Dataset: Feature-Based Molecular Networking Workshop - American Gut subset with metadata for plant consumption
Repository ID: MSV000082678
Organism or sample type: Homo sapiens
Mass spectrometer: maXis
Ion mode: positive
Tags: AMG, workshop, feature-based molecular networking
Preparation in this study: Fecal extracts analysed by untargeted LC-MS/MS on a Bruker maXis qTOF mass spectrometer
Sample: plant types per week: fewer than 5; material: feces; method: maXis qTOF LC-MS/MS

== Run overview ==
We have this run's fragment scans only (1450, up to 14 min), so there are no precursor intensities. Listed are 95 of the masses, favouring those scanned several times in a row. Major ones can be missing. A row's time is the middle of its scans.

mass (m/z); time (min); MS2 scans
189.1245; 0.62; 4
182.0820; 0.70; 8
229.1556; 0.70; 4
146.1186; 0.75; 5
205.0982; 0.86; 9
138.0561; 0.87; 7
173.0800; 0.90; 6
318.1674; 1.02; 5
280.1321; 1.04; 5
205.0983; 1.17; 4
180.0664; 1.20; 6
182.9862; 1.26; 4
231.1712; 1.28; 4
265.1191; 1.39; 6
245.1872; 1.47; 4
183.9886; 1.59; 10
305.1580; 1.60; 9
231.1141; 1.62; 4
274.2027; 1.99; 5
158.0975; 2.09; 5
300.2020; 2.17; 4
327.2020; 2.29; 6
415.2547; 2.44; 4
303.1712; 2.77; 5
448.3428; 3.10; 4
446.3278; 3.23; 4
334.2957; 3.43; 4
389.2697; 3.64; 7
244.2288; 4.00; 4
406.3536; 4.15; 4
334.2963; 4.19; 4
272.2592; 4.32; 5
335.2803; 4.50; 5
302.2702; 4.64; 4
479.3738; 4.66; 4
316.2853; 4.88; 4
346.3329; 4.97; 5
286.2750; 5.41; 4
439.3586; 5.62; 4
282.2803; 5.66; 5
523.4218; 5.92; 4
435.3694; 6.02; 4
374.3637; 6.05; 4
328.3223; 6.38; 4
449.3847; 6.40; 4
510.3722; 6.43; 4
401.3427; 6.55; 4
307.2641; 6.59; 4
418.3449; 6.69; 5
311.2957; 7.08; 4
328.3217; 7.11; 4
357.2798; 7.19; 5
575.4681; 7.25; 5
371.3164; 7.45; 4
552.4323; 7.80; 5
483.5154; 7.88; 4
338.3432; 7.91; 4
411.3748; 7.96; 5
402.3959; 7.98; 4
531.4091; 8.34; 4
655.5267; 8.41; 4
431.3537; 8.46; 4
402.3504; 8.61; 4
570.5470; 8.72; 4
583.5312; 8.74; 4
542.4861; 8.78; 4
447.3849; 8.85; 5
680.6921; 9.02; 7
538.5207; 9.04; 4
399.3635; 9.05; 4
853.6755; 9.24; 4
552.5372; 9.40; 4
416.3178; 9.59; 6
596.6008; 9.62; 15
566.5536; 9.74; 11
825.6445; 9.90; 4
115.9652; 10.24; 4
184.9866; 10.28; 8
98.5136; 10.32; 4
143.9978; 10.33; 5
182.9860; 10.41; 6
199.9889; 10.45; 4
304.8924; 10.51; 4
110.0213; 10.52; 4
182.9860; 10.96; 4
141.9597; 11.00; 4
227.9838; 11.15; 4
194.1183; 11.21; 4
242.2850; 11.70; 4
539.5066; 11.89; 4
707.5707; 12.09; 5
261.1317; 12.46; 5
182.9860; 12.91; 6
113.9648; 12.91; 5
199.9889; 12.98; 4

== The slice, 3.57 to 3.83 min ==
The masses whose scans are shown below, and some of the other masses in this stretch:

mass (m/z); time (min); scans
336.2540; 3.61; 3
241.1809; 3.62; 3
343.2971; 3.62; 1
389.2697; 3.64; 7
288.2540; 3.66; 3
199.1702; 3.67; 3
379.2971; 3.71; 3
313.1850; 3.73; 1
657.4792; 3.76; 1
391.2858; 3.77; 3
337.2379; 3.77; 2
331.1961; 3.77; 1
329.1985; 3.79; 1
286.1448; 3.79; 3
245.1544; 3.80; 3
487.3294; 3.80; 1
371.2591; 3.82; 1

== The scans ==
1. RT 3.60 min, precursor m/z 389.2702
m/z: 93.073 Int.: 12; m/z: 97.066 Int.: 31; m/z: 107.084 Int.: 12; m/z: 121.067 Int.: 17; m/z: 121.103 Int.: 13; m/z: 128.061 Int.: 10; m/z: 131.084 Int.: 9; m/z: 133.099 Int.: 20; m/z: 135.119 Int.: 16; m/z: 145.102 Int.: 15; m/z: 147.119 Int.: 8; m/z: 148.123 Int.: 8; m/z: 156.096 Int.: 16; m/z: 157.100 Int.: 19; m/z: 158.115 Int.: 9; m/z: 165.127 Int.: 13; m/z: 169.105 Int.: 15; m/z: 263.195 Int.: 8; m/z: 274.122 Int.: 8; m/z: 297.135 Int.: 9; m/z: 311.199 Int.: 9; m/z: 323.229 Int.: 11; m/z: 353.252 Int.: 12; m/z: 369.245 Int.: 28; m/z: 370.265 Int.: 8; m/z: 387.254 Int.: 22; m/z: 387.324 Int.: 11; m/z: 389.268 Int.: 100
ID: Mass differences fit 2 H2O to 353.252. Low-mass fragments fit 147.119 C11H15+, 145.102 C11H13+, 97.066 C6H9O+. No confident formula. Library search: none.

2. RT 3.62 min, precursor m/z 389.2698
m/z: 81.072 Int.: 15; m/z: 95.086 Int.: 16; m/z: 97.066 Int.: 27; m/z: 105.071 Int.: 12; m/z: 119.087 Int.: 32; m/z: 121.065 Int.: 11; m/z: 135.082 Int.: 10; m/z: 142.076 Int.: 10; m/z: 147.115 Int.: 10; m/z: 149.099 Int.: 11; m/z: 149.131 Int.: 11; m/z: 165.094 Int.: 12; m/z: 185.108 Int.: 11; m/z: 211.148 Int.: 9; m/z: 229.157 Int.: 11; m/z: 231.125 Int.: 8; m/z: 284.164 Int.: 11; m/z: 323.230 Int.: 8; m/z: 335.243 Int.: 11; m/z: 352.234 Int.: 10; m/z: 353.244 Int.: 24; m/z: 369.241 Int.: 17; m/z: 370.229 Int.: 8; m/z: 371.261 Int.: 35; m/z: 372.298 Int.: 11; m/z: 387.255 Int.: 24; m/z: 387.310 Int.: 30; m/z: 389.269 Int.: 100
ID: Ion formula C24H37O4+; adduct and structure open.

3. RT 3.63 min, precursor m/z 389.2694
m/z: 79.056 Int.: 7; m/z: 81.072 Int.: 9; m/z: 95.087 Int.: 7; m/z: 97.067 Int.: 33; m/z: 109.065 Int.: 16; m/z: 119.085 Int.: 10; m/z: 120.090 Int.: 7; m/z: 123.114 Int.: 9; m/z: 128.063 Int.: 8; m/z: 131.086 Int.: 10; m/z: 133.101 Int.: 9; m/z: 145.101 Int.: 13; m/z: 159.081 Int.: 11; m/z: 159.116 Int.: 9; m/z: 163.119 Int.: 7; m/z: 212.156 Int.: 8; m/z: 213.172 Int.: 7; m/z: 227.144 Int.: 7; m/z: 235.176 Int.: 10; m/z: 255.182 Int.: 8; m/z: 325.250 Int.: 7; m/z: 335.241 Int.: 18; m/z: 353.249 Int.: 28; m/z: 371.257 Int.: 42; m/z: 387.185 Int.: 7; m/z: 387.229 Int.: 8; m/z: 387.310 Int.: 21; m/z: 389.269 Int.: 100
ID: Ion formula C24H37O4+; adduct and structure open.

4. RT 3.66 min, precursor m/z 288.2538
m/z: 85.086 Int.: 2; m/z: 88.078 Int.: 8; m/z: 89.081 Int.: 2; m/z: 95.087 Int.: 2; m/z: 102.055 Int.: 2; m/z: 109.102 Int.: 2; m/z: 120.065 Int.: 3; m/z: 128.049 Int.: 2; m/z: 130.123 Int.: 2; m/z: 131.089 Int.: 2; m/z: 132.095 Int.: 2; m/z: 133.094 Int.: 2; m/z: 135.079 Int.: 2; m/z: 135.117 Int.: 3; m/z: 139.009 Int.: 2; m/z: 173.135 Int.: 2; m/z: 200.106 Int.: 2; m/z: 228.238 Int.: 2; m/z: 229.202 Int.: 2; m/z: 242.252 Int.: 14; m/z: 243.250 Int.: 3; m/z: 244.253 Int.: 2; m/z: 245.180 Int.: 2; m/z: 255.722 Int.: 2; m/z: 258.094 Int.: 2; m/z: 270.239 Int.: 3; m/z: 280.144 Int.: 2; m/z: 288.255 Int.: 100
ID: Ion formula C16H34NO3+; adduct and structure open.

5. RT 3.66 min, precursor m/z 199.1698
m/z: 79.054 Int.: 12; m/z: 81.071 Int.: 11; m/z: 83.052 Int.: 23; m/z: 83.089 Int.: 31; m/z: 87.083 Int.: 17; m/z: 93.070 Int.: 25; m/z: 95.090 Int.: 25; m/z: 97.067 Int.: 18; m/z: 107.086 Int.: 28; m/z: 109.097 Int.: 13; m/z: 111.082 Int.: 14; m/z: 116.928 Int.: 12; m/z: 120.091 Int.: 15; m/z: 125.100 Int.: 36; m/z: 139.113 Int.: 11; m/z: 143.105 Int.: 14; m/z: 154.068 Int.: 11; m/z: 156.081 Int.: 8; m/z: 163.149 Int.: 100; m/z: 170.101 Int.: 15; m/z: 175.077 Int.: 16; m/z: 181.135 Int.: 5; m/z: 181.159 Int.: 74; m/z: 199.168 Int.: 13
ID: Likely formula C12H22O2 ([M+H]+, ion C12H23O2+). Confidence 0.87. Likely class: Lactones.
Peak assignments:
m/z 79.054 C6H7+
m/z 81.071 C6H9+
m/z 93.070 C7H9+
m/z 107.086 C8H11+
m/z 111.082 C7H11O+
m/z 139.113 C9H15O+
m/z 163.149 C12H19+
m/z 181.159 C12H21O+
m/z 199.168 C12H23O2+ precursor
Structure candidates for C12H22O2 [M+H]+, most likely first:
7-Hexyloxepan-2-one, CCCCCCC1CCCCC(=O)O1, p=0.28
5-Dodecanolide, CCCCCCCC1CCCC(=O)O1, p=0.13
10-Methylundecan-5-olide, CC(C)CCCCC1CCCC(=O)O1, p=0.06
gamma-Dodecalactone, CCCCCCCCC1CCC(=O)O1, p=0.05
not listed, p=0.48

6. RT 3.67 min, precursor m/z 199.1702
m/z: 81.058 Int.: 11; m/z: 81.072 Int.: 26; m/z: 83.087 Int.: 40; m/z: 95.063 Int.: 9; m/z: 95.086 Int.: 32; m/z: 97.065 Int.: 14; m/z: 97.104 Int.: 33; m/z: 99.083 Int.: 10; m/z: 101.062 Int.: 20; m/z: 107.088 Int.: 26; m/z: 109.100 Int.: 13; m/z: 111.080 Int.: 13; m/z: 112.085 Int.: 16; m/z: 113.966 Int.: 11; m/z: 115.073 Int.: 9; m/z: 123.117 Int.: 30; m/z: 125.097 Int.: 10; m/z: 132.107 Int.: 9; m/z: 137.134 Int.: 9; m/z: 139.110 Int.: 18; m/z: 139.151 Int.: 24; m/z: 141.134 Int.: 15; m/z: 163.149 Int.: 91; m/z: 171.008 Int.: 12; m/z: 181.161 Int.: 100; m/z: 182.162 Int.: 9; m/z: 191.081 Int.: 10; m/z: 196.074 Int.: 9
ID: Ion formula C12H23O2+; adduct and structure open. A better scan would help confirm this.

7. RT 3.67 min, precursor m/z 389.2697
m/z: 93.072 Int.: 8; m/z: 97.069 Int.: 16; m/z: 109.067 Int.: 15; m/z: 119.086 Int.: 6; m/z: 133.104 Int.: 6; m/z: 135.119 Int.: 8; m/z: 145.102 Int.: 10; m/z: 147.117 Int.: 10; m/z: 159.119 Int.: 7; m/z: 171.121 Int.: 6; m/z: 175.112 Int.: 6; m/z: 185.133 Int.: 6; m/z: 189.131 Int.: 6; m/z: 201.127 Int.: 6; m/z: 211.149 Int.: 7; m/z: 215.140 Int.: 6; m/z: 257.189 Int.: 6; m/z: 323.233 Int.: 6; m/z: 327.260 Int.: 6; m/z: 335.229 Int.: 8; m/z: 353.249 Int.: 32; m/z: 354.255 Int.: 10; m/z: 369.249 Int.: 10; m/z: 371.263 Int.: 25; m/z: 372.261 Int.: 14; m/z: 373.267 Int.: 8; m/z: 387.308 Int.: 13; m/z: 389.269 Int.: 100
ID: Ion formula C24H37O4+; adduct and structure open.

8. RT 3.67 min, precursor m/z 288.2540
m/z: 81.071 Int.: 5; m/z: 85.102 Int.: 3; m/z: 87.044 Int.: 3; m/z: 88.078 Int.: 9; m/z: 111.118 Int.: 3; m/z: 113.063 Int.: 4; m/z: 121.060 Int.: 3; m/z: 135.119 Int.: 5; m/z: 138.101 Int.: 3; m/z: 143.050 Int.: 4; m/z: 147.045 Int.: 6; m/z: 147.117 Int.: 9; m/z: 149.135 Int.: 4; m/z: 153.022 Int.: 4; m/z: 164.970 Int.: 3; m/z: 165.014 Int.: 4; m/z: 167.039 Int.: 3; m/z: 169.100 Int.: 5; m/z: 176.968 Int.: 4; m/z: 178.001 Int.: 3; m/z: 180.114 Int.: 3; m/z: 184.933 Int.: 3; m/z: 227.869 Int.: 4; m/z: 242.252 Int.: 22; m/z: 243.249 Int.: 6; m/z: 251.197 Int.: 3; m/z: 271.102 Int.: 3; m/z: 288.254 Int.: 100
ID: Best ion formula, uncertain: C16H34NO3+.

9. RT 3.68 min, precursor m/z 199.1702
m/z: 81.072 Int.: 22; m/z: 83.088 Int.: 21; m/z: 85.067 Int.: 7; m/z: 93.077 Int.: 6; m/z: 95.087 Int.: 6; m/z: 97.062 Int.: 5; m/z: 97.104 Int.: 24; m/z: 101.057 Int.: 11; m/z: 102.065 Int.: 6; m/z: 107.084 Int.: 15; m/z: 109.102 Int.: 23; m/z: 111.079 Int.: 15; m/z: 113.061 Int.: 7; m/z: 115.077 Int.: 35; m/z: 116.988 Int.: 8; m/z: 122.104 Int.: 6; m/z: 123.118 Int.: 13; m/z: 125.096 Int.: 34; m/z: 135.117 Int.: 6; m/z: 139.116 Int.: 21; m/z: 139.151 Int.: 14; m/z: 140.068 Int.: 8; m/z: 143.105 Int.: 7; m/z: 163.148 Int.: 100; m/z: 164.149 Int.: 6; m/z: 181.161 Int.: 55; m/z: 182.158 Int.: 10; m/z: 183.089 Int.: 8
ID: Likely formula C12H22O2 ([M+H]+, ion C12H23O2+). Confidence 0.95.
Peak assignments:
m/z 109.102 C8H13+
m/z 113.061 C6H9O2+
m/z 115.077 C6H11O2+
m/z 123.118 C9H15+
m/z 125.096 C8H13O+
m/z 163.148 C12H19+

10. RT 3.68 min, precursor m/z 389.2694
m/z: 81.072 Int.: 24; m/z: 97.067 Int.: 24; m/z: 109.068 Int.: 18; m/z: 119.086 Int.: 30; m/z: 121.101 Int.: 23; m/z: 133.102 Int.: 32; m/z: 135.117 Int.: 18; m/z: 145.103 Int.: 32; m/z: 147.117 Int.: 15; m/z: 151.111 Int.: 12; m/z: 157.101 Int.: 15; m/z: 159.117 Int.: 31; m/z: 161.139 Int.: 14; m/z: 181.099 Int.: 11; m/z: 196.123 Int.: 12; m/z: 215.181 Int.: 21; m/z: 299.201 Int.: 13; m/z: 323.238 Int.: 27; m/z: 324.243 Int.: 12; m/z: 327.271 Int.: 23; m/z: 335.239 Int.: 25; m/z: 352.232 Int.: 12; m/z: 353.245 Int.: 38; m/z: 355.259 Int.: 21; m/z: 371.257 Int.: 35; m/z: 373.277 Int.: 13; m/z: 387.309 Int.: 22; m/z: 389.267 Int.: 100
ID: Mass differences fit 3 H2O to 335.239. Low-mass fragments fit 147.117 C11H15+, 135.117 C10H15+, 133.102 C10H13+, 121.101 C9H13+, 119.086 C9H11+. No confident formula. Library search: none.

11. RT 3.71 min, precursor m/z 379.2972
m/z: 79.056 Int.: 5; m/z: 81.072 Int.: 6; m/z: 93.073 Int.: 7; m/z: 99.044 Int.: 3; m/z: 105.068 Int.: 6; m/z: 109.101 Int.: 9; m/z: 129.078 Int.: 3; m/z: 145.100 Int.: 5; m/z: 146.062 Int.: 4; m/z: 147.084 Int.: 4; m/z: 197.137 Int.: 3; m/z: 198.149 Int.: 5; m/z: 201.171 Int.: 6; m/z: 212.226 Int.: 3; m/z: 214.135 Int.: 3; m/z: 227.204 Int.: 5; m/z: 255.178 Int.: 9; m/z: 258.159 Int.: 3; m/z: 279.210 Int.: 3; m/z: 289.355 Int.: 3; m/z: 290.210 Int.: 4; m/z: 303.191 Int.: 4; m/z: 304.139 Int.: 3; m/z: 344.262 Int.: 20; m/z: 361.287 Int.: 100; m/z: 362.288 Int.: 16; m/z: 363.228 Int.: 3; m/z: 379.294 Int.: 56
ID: Mass differences fit H2O to 361.287, H2O + NH3 to 344.262. Tentative formulas, best first: C22H39N2O3+, score 0.80; C20H44O4P+, score 0.10. If right, neutral C22H38N2O3, [M+H]+. Assuming C22H39N2O3+: fragment formulas: 361.287 C22H37N2O2+, 344.262 C22H34NO2+, 79.056 C6H7+. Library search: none.

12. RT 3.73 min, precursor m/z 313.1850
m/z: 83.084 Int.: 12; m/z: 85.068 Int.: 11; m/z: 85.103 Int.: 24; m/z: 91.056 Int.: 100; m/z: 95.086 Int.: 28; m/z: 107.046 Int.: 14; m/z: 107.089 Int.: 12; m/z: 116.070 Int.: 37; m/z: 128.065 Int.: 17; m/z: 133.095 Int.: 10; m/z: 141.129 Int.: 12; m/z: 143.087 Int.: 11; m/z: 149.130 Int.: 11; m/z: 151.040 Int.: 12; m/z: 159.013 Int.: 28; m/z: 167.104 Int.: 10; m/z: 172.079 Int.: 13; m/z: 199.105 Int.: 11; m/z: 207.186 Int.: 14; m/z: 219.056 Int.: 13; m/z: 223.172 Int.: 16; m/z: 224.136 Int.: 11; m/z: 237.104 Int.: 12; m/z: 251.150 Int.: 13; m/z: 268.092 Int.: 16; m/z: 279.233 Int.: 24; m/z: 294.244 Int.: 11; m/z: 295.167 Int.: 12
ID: Low-mass fragments fit 95.086 C7H11+, 91.056 C7H7+. No confident formula. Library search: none.

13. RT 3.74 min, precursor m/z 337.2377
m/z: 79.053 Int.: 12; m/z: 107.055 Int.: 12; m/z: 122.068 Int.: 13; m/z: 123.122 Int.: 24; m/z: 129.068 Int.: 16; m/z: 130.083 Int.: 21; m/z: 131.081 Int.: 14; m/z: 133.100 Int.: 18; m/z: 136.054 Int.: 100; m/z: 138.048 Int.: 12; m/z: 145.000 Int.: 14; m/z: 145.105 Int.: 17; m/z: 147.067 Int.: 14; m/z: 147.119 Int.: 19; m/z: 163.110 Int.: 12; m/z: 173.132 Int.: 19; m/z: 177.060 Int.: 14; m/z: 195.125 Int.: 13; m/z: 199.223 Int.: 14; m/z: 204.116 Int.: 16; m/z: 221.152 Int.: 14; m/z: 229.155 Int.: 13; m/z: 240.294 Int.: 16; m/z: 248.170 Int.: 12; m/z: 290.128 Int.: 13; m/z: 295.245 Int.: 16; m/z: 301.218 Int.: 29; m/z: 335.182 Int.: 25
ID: Best ion formula, uncertain: C20H33O4+. Much of the strong signal is not assigned to this ion.

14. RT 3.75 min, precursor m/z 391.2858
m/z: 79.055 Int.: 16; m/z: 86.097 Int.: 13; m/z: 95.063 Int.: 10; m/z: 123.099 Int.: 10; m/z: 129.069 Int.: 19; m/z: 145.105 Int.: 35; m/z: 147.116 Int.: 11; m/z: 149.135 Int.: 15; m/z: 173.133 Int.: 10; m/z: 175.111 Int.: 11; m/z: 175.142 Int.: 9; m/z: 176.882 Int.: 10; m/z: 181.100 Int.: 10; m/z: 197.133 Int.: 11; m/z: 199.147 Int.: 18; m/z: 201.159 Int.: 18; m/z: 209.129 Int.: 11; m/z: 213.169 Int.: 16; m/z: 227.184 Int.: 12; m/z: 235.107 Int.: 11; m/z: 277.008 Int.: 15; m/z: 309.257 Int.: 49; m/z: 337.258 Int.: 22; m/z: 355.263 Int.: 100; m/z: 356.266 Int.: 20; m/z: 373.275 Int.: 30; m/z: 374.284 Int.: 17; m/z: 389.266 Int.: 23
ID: Mass differences fit H2O to 373.275. Low-mass fragments fit 173.133 C13H17+, 86.097 C5H12N+, 79.055 C6H7+. No confident formula. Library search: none.

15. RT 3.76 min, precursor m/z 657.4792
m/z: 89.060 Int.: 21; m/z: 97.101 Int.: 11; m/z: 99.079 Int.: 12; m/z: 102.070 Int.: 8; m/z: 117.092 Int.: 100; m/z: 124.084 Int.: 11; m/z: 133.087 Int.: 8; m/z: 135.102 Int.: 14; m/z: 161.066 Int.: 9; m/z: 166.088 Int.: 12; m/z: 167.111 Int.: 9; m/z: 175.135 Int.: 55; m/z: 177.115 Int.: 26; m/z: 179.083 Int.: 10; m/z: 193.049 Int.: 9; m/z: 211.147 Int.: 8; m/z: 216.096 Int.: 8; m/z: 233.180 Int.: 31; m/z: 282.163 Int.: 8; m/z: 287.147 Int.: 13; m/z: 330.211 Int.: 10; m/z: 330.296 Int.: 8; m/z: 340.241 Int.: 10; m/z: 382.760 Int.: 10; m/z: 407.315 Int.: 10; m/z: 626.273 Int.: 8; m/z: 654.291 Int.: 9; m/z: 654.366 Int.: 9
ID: Low-mass fragments fit 135.102 C6H15O3+, 133.087 C6H13O3+, 117.092 C6H13O2+, 97.101 C7H13+, 89.060 C4H9O2+. No confident formula. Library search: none.

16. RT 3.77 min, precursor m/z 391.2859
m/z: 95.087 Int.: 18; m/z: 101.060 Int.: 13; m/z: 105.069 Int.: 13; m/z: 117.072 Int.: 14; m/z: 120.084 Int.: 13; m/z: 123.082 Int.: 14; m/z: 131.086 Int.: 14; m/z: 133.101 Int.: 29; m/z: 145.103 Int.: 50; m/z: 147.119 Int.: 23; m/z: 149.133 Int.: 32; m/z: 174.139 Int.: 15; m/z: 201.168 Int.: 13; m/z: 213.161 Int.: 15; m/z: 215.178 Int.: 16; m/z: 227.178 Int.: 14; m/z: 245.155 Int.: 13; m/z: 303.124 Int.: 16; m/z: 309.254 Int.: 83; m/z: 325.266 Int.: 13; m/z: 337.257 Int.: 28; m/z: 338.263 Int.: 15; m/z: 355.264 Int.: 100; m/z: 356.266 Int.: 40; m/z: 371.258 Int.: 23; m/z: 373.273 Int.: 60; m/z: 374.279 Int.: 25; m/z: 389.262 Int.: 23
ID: Ion formula C24H39O4+; adduct and structure open. A better scan would help confirm this.

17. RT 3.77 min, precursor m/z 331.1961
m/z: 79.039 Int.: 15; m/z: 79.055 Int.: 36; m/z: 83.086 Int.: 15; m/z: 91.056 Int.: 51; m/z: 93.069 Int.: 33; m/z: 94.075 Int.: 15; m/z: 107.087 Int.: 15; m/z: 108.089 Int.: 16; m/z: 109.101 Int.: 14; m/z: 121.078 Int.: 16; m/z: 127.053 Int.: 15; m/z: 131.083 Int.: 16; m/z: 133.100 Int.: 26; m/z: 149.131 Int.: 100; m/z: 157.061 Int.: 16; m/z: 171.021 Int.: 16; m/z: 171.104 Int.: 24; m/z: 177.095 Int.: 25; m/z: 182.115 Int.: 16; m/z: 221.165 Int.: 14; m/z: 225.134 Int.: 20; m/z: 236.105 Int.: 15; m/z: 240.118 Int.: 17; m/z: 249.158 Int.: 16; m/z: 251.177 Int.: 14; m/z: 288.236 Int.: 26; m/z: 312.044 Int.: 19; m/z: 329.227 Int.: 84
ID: Low-mass fragments fit 109.101 C8H13+, 83.086 C6H11+, 79.055 C6H7+, 79.039 C2H7O3+. No confident formula. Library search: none.

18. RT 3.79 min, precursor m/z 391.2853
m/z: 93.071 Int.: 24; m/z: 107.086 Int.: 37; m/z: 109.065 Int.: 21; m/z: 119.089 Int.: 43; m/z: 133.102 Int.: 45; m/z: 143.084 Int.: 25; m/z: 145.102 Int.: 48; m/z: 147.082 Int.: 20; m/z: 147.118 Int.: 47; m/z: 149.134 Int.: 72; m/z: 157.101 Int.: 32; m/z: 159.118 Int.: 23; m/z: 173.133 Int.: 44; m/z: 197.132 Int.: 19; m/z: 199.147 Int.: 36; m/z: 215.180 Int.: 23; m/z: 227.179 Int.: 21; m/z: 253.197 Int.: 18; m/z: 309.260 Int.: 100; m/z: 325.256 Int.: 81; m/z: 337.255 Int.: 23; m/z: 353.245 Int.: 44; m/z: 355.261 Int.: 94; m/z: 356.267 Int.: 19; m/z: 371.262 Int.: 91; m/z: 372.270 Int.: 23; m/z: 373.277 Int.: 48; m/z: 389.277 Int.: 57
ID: [M+H]+ of C24H38O4; probably 12-Ketolithocholic acid, CC(CCC(=O)O)C1CCC2C3CCC4CC(O)CCC4(C)C3CC(=O)C12C or a near isomer.

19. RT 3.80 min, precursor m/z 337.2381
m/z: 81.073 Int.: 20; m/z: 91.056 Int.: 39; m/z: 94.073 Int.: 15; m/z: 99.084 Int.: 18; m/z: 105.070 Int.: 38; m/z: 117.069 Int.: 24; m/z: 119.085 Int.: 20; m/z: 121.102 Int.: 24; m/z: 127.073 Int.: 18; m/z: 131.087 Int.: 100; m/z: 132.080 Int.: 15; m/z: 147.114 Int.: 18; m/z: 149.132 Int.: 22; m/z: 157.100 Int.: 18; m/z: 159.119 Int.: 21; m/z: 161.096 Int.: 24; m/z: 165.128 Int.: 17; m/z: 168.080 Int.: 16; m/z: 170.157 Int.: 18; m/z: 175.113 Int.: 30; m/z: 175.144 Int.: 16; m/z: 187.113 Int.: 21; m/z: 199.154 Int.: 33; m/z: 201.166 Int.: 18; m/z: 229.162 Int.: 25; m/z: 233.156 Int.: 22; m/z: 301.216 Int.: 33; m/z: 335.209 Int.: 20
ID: Ion formula C20H33O4+; adduct and structure open.

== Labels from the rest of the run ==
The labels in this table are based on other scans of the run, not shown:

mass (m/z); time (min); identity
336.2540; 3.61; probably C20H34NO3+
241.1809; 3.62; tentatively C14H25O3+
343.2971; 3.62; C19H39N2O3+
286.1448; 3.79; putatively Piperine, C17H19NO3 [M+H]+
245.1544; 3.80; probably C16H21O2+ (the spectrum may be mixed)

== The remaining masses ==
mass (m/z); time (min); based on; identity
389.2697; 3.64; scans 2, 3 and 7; probably C24H37O4+
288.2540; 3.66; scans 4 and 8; probably C16H34NO3+
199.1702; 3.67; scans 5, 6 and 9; probably C12H22O2 [M+H]+
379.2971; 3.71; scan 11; not assigned
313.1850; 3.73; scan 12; not assigned
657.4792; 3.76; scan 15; not assigned
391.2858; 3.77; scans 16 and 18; likely 12-Ketolithocholic acid or an isomer, C24H38O4 [M+H]+
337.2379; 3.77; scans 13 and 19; tentatively C20H33O4+ (the spectrum may be mixed)
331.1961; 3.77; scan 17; not assigned
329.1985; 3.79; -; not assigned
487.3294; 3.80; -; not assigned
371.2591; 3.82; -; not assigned